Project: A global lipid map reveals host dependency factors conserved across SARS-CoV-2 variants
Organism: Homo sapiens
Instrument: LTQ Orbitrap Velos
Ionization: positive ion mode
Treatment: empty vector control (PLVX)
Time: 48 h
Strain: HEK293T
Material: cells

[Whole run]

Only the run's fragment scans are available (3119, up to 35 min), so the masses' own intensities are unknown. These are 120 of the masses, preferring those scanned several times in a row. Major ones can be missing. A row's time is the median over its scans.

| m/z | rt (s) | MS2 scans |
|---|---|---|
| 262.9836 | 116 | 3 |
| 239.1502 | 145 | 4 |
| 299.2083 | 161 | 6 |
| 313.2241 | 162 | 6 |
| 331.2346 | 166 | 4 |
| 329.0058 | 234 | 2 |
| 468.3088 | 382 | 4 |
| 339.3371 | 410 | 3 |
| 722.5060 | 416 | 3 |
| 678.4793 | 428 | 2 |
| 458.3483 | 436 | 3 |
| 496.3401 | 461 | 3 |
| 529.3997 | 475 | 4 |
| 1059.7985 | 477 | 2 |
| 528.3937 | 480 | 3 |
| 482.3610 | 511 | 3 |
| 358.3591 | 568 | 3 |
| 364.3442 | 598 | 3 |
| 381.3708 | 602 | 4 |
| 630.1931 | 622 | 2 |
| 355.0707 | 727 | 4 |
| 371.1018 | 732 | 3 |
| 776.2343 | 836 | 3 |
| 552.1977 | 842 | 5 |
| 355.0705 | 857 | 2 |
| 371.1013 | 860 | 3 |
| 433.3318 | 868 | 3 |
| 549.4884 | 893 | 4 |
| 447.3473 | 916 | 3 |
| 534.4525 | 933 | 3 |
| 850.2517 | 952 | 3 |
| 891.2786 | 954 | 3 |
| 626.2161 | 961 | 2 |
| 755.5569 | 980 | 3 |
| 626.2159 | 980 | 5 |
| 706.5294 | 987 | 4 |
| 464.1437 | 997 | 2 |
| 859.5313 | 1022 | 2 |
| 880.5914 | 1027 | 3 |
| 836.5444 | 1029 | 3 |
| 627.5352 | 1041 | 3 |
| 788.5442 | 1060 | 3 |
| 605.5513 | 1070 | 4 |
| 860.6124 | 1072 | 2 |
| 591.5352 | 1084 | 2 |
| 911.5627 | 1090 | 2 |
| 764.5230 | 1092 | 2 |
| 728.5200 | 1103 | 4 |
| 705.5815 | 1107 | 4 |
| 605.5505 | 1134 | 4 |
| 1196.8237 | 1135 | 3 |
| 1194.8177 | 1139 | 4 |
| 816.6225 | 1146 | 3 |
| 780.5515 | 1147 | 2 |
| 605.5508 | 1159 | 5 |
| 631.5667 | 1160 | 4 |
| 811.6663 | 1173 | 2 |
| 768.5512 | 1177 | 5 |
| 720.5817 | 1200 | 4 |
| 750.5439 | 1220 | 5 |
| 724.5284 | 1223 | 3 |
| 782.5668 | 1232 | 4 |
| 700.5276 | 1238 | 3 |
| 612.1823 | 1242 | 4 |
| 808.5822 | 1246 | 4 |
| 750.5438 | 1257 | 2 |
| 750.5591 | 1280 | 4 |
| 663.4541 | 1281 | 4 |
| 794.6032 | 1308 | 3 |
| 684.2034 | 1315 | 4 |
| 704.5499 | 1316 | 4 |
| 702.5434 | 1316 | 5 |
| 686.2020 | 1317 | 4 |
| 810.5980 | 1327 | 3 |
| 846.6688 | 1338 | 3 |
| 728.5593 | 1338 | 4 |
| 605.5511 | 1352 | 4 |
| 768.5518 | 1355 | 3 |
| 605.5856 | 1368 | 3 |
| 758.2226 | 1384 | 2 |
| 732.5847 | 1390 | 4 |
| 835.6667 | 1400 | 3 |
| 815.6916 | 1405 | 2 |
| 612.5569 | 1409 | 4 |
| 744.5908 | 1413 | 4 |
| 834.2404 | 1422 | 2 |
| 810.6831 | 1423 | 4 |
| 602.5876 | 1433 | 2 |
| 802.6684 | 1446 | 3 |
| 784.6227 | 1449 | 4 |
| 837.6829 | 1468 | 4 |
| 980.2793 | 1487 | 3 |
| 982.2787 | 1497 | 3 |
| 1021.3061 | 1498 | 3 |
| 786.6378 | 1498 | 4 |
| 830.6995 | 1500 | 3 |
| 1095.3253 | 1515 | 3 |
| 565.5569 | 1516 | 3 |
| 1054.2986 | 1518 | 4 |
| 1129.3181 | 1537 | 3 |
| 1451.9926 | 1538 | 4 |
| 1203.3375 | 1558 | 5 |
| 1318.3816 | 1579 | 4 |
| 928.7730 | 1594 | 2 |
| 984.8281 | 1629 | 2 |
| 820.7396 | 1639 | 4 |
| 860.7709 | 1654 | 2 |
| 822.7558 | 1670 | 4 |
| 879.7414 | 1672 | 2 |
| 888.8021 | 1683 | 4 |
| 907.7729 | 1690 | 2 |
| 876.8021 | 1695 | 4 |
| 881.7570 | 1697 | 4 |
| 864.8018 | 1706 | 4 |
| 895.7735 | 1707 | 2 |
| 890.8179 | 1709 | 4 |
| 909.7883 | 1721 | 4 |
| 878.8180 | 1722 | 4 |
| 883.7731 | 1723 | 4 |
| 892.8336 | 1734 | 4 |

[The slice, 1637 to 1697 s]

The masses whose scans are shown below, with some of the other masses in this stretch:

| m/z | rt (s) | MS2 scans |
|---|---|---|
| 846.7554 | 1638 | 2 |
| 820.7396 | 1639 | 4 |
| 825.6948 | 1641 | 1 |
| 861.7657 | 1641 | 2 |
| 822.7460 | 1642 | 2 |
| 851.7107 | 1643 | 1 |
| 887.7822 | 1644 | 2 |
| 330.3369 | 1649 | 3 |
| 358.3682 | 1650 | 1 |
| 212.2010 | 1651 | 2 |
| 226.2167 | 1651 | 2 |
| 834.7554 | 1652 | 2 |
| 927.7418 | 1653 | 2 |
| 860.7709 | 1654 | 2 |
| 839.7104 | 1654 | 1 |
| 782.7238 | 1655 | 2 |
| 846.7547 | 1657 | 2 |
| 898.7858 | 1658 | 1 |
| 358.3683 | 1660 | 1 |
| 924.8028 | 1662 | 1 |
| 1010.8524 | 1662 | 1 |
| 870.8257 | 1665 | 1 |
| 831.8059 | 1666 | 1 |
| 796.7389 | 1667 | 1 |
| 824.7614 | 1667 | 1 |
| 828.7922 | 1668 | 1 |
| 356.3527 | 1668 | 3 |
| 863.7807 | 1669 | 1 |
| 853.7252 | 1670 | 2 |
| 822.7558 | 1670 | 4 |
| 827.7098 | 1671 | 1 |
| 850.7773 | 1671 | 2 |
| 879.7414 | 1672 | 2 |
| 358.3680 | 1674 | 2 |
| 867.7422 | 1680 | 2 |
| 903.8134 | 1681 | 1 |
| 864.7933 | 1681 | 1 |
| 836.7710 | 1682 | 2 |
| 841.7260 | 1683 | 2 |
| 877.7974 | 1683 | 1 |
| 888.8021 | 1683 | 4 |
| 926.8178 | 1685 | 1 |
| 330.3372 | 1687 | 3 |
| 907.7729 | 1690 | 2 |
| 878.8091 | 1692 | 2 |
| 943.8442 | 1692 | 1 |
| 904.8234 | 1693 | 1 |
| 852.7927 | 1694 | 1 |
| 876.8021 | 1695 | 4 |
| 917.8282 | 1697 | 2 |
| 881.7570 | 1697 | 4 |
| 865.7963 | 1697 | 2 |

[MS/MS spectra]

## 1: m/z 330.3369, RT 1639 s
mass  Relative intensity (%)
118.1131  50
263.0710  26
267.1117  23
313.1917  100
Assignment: Best ion formula, uncertain: C20H44NO2+.

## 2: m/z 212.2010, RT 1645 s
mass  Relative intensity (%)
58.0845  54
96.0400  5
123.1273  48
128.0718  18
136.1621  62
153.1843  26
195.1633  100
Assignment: Best ion formula, uncertain: C13H26NO+. Some main peaks are unassigned, so the spectrum may be mixed.

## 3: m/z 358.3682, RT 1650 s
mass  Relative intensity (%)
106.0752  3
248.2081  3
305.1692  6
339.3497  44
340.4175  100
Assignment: Ion formula C22H48NO2+; adduct and structure open.

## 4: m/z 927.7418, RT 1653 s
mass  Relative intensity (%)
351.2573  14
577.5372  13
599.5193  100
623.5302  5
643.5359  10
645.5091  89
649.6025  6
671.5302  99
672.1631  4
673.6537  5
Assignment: Best ion formula, uncertain: C59H100NaO6+.
Annotated peaks:
  m/z 599.5193 C43H67O+

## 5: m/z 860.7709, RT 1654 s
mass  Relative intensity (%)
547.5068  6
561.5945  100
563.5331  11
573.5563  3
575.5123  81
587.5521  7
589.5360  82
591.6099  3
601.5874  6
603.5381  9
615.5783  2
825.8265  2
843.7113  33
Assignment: Ion formula C54H102NO6+; adduct and structure open.

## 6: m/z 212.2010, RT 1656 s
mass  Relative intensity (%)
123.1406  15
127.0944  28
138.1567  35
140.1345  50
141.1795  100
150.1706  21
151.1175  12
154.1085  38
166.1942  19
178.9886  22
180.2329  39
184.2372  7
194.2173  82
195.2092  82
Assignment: Best ion formula, uncertain: C13H26NO+. Some main peaks are unassigned, so the spectrum may be mixed.

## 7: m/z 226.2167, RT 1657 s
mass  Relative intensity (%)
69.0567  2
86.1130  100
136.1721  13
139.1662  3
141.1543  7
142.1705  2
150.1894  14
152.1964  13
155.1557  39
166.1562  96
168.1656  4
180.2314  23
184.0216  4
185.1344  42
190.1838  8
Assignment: Best ion formula, uncertain: C14H28NO+. A better scan would help confirm this. Some main peaks are unassigned, so the spectrum may be mixed.

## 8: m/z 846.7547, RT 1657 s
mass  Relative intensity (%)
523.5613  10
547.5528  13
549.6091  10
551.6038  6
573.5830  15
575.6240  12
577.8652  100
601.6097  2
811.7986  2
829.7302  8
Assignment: Best ion formula, uncertain: C53H100NO6+. A better scan would help confirm this. Some main peaks are unassigned, so the spectrum may be mixed.

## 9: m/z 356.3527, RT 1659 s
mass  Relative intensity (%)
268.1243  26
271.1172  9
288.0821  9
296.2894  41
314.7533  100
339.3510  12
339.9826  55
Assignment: Ion C22H46NO2+, likely [M+H]+ of C22H45NO2; structure open. Some main peaks are unassigned, so the spectrum may be mixed.

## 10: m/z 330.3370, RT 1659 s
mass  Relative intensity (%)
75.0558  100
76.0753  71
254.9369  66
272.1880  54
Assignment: Ion formula C20H44NO2+; adduct and structure open. Some main peaks are unassigned, so the spectrum may be mixed.

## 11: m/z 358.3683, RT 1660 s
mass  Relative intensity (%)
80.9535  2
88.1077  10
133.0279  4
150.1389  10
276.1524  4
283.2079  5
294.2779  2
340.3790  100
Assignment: Best ion formula, uncertain: C22H48NO2+.

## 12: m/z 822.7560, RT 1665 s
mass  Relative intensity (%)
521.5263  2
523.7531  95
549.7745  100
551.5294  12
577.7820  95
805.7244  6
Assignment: Best ion formula, uncertain: C51H100NO6+. Some main peaks are unassigned, so the spectrum may be mixed.

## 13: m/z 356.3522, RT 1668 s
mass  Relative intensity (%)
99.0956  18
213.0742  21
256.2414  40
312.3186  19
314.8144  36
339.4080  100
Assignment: Ion formula C22H46NO2+; adduct and structure open. Some main peaks are unassigned, so the spectrum may be mixed.

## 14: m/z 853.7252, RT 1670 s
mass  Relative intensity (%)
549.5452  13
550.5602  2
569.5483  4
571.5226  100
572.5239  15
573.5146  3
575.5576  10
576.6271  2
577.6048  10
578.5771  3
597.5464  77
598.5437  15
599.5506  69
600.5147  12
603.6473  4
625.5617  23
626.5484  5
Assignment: Ion formula C53H98NaO6+; adduct and structure open. A better scan would help confirm this.

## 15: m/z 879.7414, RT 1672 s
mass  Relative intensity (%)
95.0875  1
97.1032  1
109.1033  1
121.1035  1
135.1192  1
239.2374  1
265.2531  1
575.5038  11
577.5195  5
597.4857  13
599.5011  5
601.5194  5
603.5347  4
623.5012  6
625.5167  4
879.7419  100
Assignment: Ion C55H100NaO6+, likely [M+Na]+ of C55H100O6; structure open. Class: Glycerolipids.
Annotated peaks:
  m/z 879.7419 C55H100NaO6+ precursor
  m/z 625.5167 C39H70NaO4+
  m/z 623.5012 C39H68NaO4+
  m/z 599.5011 C37H68NaO4+
  m/z 597.4857 C37H66NaO4+
  m/z 577.5195 C37H69O4+
  m/z 575.5038 C37H67O4+
  m/z 265.2531 C18H33O+
  m/z 239.2374 C16H31O+

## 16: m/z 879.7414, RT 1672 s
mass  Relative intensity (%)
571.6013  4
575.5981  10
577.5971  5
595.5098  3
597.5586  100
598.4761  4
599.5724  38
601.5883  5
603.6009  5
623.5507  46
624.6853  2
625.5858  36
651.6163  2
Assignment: Ion C55H100NaO6+, likely [M+Na]+ of C55H100O6; structure open. Class: Glycerolipids. A better scan would help confirm this.
Annotated peaks:
  m/z 601.5883 C39H78NaO2+
  m/z 599.5724 C39H76NaO2+
  m/z 597.5586 C39H74NaO2+

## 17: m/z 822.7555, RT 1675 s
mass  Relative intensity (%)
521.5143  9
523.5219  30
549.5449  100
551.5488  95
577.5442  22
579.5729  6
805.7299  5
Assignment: Best ion formula, uncertain: C51H100NO6+. A better scan would help confirm this.

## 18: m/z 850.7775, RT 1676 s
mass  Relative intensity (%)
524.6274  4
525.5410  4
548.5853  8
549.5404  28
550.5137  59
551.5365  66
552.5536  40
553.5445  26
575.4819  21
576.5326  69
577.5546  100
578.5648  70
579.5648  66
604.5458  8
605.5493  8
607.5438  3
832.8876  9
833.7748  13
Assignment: Best ion formula, uncertain: C53H102NO6+. The selected precursor is its M+2 isotope peak.

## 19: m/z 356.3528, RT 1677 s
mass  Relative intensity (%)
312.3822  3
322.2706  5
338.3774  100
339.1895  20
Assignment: Ion formula C22H46NO2+; adduct and structure open. Some main peaks are unassigned, so the spectrum may be mixed.

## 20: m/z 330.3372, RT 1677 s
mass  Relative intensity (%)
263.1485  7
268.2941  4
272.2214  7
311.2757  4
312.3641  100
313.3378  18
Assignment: Best ion formula, uncertain: C20H44NO2+. Some main peaks are unassigned, so the spectrum may be mixed.

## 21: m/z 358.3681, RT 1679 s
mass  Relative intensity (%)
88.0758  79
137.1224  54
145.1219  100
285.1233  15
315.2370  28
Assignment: Ion formula C22H48NO2+; adduct and structure open.
Annotated peaks:
  m/z 145.1219 C8H17O2+
  m/z 88.0758 C4H10NO+

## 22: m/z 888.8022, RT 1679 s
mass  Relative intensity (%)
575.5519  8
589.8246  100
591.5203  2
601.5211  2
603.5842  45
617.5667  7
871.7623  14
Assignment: Ion formula C56H106NO6+; adduct and structure open. A better scan would help confirm this. Some main peaks are unassigned, so the spectrum may be mixed.

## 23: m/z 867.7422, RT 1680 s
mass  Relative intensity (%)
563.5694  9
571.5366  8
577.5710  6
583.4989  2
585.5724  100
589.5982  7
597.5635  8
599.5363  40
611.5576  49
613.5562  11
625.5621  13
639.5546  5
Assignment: Ion formula C54H100NaO6+; adduct and structure open. A better scan would help confirm this.

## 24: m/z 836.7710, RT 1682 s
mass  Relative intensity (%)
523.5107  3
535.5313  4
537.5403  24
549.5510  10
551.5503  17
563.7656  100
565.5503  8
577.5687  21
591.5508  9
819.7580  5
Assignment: Best ion formula, uncertain: C52H102NO6+. A better scan would help confirm this.

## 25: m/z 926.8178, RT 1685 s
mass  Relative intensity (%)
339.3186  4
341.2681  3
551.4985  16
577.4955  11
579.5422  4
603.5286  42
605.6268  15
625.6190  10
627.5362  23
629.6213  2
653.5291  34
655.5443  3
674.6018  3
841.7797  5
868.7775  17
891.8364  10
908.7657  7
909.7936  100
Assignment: Ion C59H108NO6+, likely [M+NH4]+ of C59H104O6; structure open. Class: Glycerolipids.
Annotated peaks:
  m/z 909.7936 C59H105O6+
  m/z 868.7775 C56H102NO5+
  m/z 627.5362 C41H71O4+

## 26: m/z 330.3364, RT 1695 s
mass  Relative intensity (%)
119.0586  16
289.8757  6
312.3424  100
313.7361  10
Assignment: Best ion formula, uncertain: C20H44NO2+. Some main peaks are unassigned, so the spectrum may be mixed.

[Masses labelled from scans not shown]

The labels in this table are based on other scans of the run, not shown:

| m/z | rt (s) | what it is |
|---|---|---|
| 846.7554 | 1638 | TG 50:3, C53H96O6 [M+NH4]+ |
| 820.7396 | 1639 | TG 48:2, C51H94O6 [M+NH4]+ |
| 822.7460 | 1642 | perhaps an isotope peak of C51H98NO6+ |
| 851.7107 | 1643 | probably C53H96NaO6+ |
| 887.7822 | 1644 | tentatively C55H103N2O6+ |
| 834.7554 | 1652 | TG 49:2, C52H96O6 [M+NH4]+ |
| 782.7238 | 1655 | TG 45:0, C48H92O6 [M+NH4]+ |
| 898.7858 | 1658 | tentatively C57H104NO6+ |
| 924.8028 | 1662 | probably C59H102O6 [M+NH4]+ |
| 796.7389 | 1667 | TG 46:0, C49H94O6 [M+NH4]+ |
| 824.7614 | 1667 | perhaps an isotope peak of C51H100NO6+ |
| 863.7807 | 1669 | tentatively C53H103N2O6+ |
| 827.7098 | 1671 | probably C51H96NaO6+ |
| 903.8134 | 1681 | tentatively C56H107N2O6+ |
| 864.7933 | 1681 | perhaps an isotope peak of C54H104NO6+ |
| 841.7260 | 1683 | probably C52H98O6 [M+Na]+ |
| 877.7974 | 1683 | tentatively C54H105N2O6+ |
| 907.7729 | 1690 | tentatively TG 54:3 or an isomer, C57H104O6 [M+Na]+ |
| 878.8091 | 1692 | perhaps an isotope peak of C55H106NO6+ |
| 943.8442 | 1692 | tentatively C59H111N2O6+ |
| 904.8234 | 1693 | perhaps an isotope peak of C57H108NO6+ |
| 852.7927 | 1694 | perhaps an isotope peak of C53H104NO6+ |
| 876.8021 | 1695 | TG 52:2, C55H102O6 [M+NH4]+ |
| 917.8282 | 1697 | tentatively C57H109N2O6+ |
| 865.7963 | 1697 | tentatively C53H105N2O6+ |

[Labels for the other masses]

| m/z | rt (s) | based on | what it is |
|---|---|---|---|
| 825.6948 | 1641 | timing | probably [M+Na]+ of the molecule that gives 820.7396 (TG 48:2) |
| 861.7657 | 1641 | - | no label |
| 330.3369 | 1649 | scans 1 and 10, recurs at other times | tentatively C20H44NO2+ (perhaps background, or a peak's tail) |
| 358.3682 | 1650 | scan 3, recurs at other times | probably C22H48NO2+ (perhaps background, or a peak's tail) |
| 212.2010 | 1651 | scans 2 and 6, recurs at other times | tentatively C13H26NO+ (the spectrum may be mixed) (perhaps background, or a peak's tail) |
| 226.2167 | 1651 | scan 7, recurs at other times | tentatively C14H28NO+ (the spectrum may be mixed) (perhaps background, or a peak's tail) |
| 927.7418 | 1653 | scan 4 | tentatively C59H100NaO6+ |
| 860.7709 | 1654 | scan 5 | probably C54H102NO6+ |
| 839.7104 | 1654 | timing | probably [M+Na]+ of the molecule that gives 834.7554 (TG 49:2) |
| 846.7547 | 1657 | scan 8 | tentatively C53H100NO6+ (the spectrum may be mixed) |
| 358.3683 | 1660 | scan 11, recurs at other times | tentatively C22H48NO2+ (perhaps background, or a peak's tail) |
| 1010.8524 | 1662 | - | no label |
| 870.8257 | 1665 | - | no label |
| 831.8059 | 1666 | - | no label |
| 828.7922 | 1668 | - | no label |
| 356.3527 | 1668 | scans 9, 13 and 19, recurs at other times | probably C22H45NO2 [M+H]+ (the spectrum may be mixed) (perhaps background, or a peak's tail) |
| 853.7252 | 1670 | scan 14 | probably C53H98NaO6+ |
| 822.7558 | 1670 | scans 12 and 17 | tentatively C51H100NO6+ (the spectrum may be mixed) |
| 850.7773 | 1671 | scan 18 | perhaps an isotope peak of C53H102NO6+ |
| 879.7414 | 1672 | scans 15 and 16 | probably C55H100O6 [M+Na]+ |
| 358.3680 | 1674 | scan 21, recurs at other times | C22H48NO2+ (perhaps background, or a peak's tail) |
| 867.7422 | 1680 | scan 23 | probably C54H100NaO6+ |
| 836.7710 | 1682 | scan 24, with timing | probably [M+NH4]+ of the molecule that gives 841.7260 (C52H98O6) |
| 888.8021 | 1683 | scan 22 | probably C56H106NO6+ (the spectrum may be mixed) |
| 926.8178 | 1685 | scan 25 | probably C59H104O6 [M+NH4]+ |
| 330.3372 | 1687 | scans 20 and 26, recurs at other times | tentatively C20H44NO2+ (the spectrum may be mixed) (perhaps background, or a peak's tail) |
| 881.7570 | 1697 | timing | probably [M+Na]+ of the molecule that gives 876.8021 (TG 52:2) |

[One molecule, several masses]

- At 1639 s, 2 masses probably come from one molecule, TG 48:2 (C51H94O6): 820.7396 [M+NH4]+ and 825.6948 [M+Na]+.
- At 1652 s, 2 masses probably come from one molecule, TG 49:2 (C52H96O6): 834.7554 [M+NH4]+ and 839.7104 [M+Na]+.
- At 1683 s, 2 masses probably come from one molecule, C52H98O6: 841.7260 [M+Na]+ and 836.7710 [M+NH4]+.
- At 1695 s, 2 masses probably come from one molecule, TG 52:2 (C55H102O6): 876.8021 [M+NH4]+ and 881.7570 [M+Na]+.